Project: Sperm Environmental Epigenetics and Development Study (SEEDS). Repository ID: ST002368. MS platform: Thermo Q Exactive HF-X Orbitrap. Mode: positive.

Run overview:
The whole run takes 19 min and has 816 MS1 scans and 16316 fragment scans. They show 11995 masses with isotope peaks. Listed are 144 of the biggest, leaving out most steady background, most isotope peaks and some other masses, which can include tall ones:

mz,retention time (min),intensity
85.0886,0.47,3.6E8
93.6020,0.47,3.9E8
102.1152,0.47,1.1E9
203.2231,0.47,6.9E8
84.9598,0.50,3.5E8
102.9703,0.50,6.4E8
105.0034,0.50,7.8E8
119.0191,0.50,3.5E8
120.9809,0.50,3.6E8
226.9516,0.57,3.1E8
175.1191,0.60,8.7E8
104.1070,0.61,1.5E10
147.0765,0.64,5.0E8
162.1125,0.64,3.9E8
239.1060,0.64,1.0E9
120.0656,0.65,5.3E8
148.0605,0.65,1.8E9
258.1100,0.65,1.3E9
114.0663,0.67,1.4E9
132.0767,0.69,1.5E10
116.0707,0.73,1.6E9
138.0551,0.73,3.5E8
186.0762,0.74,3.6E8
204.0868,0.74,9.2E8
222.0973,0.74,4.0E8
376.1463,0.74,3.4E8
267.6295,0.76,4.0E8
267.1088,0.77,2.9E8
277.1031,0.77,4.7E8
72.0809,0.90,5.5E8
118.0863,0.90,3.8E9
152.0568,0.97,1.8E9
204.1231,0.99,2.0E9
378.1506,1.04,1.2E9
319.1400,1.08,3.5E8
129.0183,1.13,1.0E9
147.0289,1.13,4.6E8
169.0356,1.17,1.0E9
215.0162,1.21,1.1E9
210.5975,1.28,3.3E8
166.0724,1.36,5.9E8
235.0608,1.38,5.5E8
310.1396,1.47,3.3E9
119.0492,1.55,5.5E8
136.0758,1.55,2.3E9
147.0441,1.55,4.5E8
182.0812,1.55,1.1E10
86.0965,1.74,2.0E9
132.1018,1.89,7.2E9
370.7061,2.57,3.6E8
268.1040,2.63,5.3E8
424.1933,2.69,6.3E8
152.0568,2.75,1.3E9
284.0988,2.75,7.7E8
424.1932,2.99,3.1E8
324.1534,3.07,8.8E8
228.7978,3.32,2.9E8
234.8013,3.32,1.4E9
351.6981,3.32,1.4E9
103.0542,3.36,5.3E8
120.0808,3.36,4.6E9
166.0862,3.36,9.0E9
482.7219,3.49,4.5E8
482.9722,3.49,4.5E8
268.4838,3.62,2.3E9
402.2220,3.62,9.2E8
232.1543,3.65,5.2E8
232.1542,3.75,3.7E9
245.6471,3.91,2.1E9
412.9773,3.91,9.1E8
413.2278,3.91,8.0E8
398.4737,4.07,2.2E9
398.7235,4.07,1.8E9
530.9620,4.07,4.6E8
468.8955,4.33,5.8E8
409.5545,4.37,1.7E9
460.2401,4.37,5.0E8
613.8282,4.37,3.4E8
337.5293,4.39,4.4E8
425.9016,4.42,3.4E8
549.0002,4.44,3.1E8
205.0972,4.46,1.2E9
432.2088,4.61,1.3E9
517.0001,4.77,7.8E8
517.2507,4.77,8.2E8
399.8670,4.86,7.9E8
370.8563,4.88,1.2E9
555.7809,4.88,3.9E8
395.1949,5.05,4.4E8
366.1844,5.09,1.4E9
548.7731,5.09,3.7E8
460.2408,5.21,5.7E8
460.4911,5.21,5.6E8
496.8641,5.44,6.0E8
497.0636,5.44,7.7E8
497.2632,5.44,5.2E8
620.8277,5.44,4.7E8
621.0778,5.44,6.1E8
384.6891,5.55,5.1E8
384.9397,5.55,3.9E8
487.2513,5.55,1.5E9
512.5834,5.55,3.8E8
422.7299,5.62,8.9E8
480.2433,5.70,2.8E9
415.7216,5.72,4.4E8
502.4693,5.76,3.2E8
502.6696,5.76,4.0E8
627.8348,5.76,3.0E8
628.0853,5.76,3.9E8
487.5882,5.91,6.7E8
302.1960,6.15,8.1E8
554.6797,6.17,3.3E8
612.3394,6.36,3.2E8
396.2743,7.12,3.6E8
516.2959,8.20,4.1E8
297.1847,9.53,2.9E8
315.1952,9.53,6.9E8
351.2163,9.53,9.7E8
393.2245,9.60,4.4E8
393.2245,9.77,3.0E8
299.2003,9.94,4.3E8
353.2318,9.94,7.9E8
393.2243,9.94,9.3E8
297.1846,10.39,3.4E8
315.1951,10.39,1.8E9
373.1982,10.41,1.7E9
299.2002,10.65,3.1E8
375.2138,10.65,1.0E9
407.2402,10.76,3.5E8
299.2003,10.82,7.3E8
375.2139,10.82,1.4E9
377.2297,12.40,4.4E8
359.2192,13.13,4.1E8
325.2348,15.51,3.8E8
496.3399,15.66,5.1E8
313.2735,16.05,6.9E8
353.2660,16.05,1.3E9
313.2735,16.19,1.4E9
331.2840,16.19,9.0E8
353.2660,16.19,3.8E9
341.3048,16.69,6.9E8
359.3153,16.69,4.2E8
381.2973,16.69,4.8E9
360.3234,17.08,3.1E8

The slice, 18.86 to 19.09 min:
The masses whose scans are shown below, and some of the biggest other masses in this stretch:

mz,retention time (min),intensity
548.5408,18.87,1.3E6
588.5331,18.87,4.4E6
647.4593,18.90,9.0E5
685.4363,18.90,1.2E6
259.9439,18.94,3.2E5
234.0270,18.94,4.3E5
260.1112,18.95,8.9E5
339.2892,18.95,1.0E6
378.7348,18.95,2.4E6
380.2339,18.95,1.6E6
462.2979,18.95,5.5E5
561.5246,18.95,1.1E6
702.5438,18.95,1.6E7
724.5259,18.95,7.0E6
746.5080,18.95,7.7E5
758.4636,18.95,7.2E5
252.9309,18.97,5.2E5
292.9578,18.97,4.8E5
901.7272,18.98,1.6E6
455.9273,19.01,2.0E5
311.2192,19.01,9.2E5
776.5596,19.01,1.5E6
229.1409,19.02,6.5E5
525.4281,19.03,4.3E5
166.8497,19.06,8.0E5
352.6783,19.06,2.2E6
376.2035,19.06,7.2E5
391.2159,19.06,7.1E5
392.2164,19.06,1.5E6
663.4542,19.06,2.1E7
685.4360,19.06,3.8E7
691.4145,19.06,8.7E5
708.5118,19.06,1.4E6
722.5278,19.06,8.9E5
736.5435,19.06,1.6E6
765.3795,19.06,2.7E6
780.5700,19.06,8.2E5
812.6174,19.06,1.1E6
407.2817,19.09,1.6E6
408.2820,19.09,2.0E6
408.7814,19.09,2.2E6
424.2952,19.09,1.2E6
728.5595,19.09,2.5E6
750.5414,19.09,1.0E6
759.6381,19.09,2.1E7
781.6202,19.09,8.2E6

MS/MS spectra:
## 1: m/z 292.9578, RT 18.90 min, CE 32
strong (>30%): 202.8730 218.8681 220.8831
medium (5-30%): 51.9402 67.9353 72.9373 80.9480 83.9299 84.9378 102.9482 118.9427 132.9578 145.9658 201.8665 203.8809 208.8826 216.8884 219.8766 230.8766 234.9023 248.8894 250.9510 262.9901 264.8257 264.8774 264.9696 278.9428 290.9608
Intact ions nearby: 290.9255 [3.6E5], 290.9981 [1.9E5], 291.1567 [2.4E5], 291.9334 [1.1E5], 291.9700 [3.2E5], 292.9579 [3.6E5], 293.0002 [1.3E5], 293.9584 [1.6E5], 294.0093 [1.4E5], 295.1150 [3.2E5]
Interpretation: Likely inorganic or metal-containing ion. (p = 0.80)

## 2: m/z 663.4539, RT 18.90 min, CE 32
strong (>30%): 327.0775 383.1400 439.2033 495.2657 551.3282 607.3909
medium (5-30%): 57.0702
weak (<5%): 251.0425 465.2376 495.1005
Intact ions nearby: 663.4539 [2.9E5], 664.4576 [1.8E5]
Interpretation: Likely Tris(2,4-di-tert-butylphenyl)phosphate, CC(C)(C)c1ccc(OP(=O)(Oc2ccc(C(C)(C)C)cc2C(C)(C)C)Oc2ccc(C(C)(C)C)cc2C(C)(C)C)c(C(C)(C)C)c1 or a close isomer (C42H63O4P, [M+H]+). (p = 0.80). Class: Organic phosphoric acids and derivatives.
Structure candidates for C42H63O4P [M+H]+, most likely first:
- Tris(2,4-di-tert-butylphenyl)phosphate, CC(C)(C)c1ccc(OP(=O)(Oc2ccc(C(C)(C)C)cc2C(C)(C)C)Oc2ccc(C(C)(C)C)cc2C(C)(C)C)c(C(C)(C)C)c1 (0.46)
- tris(3,5-ditert-butylphenyl) phosphate, CC(C)(C)c1cc(OP(=O)(Oc2cc(C(C)(C)C)cc(C(C)(C)C)c2)Oc2cc(C(C)(C)C)cc(C(C)(C)C)c2)cc(C(C)(C)C)c1 (0.05)
- tris[2-(2,4,4-trimethylpentan-2-yl)phenyl] phosphate, CC(C)(C)CC(C)(C)c1ccccc1OP(=O)(Oc1ccccc1C(C)(C)CC(C)(C)C)Oc1ccccc1C(C)(C)CC(C)(C)C (0.05)
- something else (0.44)
Peak assignments:
- m/z 607.3909 C38H56O4P+ (C4H8 lost)
- m/z 551.3282 C34H48O4P+
- m/z 495.2657 C30H40O4P+
- m/z 439.2033 C26H32O4P+
- m/z 383.1400 C22H24O4P+
- m/z 327.0775 C18H16O4P+
- m/z 57.0702 C4H9+

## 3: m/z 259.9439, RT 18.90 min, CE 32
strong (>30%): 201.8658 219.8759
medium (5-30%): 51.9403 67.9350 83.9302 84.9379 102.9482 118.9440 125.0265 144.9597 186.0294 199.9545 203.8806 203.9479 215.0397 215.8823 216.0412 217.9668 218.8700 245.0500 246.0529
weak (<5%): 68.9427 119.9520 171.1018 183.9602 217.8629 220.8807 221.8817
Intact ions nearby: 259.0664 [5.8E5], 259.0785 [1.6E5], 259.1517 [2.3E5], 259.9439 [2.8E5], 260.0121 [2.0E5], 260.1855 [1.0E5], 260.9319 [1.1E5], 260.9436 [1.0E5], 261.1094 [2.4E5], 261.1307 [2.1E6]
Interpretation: Likely inorganic or metal-containing ion. (p = 0.80) The spectrum may be mixed.

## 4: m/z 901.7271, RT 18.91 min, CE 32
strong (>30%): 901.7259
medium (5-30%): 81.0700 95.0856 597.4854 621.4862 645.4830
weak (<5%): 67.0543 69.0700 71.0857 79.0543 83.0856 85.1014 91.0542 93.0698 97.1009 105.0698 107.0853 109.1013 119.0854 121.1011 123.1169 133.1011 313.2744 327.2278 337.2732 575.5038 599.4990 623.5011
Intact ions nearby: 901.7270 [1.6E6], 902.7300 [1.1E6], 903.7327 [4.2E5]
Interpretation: Best ion formula, uncertain: C57H98NaO6+.
Peak assignments:
- m/z 901.7259 C57H98NaO6+ (precursor)
- m/z 623.5011 C39H68NaO4+
- m/z 597.4854 C37H66NaO4+
- m/z 575.5038 C37H67O4+
- m/z 337.2732 C21H37O3+
- m/z 313.2744 C19H37O3+
- m/z 133.1011 C10H13+
- m/z 123.1169 C9H15+
- m/z 121.1011 C9H13+
- m/z 119.0854 C9H11+
- m/z 109.1013 C8H13+
- m/z 107.0853 C8H11+
- m/z 105.0698 C8H9+
- m/z 97.1009 C7H13+
- m/z 95.0856 C7H11+
- m/z 93.0698 C7H9+
- m/z 91.0542 C7H7+
- m/z 85.1014 C6H13+
- m/z 83.0856 C6H11+
- m/z 81.0700 C6H9+
- m/z 79.0543 C6H7+
- m/z 71.0857 C5H11+
- m/z 69.0700 C5H9+
- m/z 67.0543 C5H7+

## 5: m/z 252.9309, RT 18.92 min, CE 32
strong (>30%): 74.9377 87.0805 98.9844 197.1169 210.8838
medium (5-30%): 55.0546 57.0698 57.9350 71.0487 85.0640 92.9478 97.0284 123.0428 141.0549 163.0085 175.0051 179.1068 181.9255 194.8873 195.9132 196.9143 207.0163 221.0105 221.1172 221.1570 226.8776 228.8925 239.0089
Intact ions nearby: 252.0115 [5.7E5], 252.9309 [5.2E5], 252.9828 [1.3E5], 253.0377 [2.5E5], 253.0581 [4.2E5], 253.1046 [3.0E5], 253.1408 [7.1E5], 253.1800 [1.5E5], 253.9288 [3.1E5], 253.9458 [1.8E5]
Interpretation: Precursor loses C3H6 to 210.8838. The spectrum may be mixed.

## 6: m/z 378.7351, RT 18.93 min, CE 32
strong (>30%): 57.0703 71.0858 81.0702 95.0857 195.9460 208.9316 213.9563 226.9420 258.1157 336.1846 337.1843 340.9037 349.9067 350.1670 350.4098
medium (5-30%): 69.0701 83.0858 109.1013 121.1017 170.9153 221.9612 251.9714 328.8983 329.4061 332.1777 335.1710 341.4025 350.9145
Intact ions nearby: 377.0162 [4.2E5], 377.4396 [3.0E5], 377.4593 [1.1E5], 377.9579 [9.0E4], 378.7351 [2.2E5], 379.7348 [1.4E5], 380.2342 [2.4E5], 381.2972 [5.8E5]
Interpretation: By mass alone: 121.1017 C9H13+, 109.1013 C8H13+, 95.0857 C7H11+, 83.0858 C6H11+, 81.0702 C6H9+, 71.0858 C5H11+, 69.0701 C5H9+, 57.0703 C4H9+.

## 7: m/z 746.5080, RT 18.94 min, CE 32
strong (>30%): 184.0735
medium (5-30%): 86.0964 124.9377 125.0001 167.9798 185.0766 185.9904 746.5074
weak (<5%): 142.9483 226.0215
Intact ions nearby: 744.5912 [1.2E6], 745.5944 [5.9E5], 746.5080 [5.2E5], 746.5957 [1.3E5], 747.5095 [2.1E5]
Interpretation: By mass alone: 86.0964 C5H12N+. Tentative formulas, best first: C43H69N3NaO6+, score 0.09.

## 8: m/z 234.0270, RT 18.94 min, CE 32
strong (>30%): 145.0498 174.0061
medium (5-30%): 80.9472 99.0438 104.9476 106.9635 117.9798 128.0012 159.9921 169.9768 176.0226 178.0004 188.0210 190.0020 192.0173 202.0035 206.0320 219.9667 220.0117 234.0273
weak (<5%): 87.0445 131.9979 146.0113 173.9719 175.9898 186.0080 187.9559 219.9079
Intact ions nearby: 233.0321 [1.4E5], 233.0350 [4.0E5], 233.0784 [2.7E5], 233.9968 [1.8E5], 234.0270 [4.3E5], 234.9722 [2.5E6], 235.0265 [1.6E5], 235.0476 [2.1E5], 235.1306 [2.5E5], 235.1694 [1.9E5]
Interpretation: Precursor loses C2H2O to 192.0173, C2H4O2 to 174.0061. By mass alone: 145.0498 C6H9O4+, 99.0438 C5H7O2+. Tentative formulas, best first: C6H9N3O5P+, score 0.22.

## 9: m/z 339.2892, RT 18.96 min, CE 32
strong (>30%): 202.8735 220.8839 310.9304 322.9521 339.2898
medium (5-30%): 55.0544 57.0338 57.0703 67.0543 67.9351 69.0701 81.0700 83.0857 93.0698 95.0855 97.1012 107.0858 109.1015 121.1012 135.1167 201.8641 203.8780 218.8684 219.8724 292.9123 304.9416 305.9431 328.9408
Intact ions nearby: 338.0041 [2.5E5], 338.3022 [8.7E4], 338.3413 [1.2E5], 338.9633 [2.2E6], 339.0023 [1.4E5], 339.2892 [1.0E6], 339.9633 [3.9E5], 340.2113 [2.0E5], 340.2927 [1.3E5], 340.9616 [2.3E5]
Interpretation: Best ion formula, uncertain: C21H39O3+. The spectrum may be mixed.

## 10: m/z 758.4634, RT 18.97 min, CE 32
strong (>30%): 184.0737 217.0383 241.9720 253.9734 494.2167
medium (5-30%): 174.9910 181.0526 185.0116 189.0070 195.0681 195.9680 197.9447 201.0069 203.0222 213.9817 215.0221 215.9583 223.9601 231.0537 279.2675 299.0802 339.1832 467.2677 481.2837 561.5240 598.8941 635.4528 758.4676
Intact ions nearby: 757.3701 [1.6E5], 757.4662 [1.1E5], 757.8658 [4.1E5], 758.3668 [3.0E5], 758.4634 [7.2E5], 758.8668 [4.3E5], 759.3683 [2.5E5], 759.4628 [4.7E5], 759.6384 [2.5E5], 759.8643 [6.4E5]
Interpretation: Unknown. The spectrum may be mixed.

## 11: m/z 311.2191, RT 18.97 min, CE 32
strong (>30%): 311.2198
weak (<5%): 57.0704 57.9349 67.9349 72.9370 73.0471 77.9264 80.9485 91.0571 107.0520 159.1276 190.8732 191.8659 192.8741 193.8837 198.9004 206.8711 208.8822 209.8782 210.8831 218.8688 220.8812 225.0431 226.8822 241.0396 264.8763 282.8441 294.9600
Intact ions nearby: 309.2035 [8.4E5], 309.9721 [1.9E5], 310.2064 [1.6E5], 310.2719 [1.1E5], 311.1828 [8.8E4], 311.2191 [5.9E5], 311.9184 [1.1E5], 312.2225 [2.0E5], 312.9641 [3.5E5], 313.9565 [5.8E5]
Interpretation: Likely magnesium adduct ion: MgC18H32ONa+. A better scan would help confirm this. (p = 0.95)

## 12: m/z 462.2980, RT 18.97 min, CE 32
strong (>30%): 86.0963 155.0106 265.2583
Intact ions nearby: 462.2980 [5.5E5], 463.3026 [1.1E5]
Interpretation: Tentatively the lipid LPE 18:1 (C23H46NO7P, [M+H-H2O]+). Another ion of the same compound would help confirm this. (p = 0.51).
Peak assignments:
- m/z 155.0106 C3H8O5P+
- m/z 86.0963 C5H12N+

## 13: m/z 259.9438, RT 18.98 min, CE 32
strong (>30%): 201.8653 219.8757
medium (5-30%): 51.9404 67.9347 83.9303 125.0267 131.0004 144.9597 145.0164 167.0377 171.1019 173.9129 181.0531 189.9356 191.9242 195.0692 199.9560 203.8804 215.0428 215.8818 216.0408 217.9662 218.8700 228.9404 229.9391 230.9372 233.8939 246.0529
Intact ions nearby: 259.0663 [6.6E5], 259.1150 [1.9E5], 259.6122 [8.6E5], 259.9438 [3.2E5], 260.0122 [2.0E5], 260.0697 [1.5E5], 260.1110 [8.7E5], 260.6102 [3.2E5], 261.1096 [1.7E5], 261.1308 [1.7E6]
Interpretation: Likely inorganic or metal-containing ion. (p = 0.80) The spectrum may be mixed.

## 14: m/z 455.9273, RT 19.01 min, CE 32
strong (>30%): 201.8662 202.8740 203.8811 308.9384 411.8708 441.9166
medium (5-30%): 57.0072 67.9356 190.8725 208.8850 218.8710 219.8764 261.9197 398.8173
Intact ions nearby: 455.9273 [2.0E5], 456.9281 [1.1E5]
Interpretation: Likely inorganic or metal-containing ion. (p = 0.80)

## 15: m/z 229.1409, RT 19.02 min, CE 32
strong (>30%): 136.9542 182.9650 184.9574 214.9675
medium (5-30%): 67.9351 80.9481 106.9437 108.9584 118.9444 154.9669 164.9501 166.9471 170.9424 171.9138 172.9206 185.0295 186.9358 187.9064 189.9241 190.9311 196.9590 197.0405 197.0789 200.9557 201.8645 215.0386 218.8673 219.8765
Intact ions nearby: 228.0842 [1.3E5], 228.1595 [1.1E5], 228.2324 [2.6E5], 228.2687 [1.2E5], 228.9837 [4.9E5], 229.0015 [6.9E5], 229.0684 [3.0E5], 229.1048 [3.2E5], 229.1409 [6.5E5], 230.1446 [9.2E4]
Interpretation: Likely inorganic or metal-containing ion. (p = 0.80) The spectrum may be mixed.

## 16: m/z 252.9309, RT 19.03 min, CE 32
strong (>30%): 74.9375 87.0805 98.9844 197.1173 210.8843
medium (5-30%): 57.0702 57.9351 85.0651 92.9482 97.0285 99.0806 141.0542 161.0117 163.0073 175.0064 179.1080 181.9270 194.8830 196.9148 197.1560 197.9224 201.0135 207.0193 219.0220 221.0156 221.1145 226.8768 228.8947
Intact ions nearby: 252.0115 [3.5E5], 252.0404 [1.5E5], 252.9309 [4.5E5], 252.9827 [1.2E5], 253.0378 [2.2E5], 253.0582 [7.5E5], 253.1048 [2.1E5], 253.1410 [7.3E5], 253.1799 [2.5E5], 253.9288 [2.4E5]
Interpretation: Precursor loses C3H6 to 210.8843. The spectrum may be mixed.

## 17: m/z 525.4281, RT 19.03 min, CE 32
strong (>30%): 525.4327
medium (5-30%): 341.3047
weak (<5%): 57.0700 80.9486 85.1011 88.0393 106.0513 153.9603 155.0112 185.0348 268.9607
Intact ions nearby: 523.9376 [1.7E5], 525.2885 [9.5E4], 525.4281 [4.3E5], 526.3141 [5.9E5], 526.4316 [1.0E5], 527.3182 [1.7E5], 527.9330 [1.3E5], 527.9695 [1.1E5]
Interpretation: By mass alone: 88.0393 C3H6NO2+, 85.1011 C6H13+, 57.0700 C4H9+.

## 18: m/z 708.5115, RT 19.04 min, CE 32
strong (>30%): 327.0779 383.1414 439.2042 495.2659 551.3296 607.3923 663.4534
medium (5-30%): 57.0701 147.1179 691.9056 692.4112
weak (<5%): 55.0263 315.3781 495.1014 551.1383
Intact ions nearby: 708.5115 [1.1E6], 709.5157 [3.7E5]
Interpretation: Precursor loses C2H7N to 663.4534. By mass alone: 57.0701 C4H9+. Tentative formulas, best first: C44H71NO4P+, score 0.26.

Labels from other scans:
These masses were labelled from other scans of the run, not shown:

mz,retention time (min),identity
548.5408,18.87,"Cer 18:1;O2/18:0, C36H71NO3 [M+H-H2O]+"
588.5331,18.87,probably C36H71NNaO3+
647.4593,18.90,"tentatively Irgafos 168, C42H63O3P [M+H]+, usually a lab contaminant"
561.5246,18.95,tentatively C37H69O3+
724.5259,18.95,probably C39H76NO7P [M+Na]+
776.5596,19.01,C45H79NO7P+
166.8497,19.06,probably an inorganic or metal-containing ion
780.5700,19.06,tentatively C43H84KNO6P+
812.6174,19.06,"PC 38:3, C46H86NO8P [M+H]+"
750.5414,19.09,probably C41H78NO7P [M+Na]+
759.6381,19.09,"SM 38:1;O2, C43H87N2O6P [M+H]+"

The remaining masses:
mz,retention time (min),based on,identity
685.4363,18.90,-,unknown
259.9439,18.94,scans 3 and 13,probably an inorganic or metal-containing ion
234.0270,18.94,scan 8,unknown
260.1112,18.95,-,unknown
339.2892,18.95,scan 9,tentatively C21H39O3+ (the spectrum may be mixed)
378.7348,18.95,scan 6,unknown
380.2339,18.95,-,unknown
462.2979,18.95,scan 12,"tentatively LPE 18:1, C23H46NO7P [M+H-H2O]+"
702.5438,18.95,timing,probably [M+H]+ of the molecule that gives 724.5259 (C39H76NO7P)
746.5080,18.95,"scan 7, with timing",probably [M+2Na-H]+ of the molecule that gives 724.5259 (C39H76NO7P)
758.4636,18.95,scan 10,unknown
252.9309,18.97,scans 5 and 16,unknown
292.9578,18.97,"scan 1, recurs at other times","probably an inorganic or metal-containing ion (perhaps background, or a peak's tail)"
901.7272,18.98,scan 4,tentatively C57H98NaO6+
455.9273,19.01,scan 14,probably an inorganic or metal-containing ion
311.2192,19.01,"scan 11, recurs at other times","probably a magnesium adduct ion (perhaps background, or a peak's tail)"
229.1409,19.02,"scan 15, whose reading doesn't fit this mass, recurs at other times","unknown (perhaps background, or a peak's tail)"
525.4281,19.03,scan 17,unknown
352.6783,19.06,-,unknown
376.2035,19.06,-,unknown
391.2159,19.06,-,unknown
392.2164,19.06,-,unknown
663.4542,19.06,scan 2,"likely Tris(2,4-di-tert-butylphenyl)phosphate or an isomer, C42H63O4P [M+H]+, usually a lab contaminant"
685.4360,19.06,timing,"probably [M+Na]+ of the molecule that gives 663.4542 (likely Tris(2,4-di-tert-butylphenyl)phosphate or an isomer), usually a lab contaminant"
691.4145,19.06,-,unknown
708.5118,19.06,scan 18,unknown
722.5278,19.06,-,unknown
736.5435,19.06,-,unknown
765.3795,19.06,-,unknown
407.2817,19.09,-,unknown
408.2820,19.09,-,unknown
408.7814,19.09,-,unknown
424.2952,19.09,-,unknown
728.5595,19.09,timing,probably [M+H]+ of the molecule that gives 750.5414 (C41H78NO7P)
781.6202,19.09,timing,probably [M+Na]+ of the molecule that gives 759.6381 (SM 38:1;O2)

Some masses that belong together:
- At 18.95 min, 3 masses probably come from one molecule, C39H76NO7P: 724.5259 [M+Na]+, 702.5438 [M+H]+ and 746.5080 [M+2Na-H]+.
- At 19.06 min, 2 masses probably come from one molecule, likely Tris(2,4-di-tert-butylphenyl)phosphate or an isomer (C42H63O4P), usually a lab contaminant: 663.4542 [M+H]+ and 685.4360 [M+Na]+.
- At 19.09 min, 2 masses probably come from one molecule, SM 38:1;O2 (C43H87N2O6P): 759.6381 [M+H]+ and 781.6202 [M+Na]+.
- At 19.09 min, 2 masses probably come from one molecule, C41H78NO7P: 750.5414 [M+Na]+ and 728.5595 [M+H]+.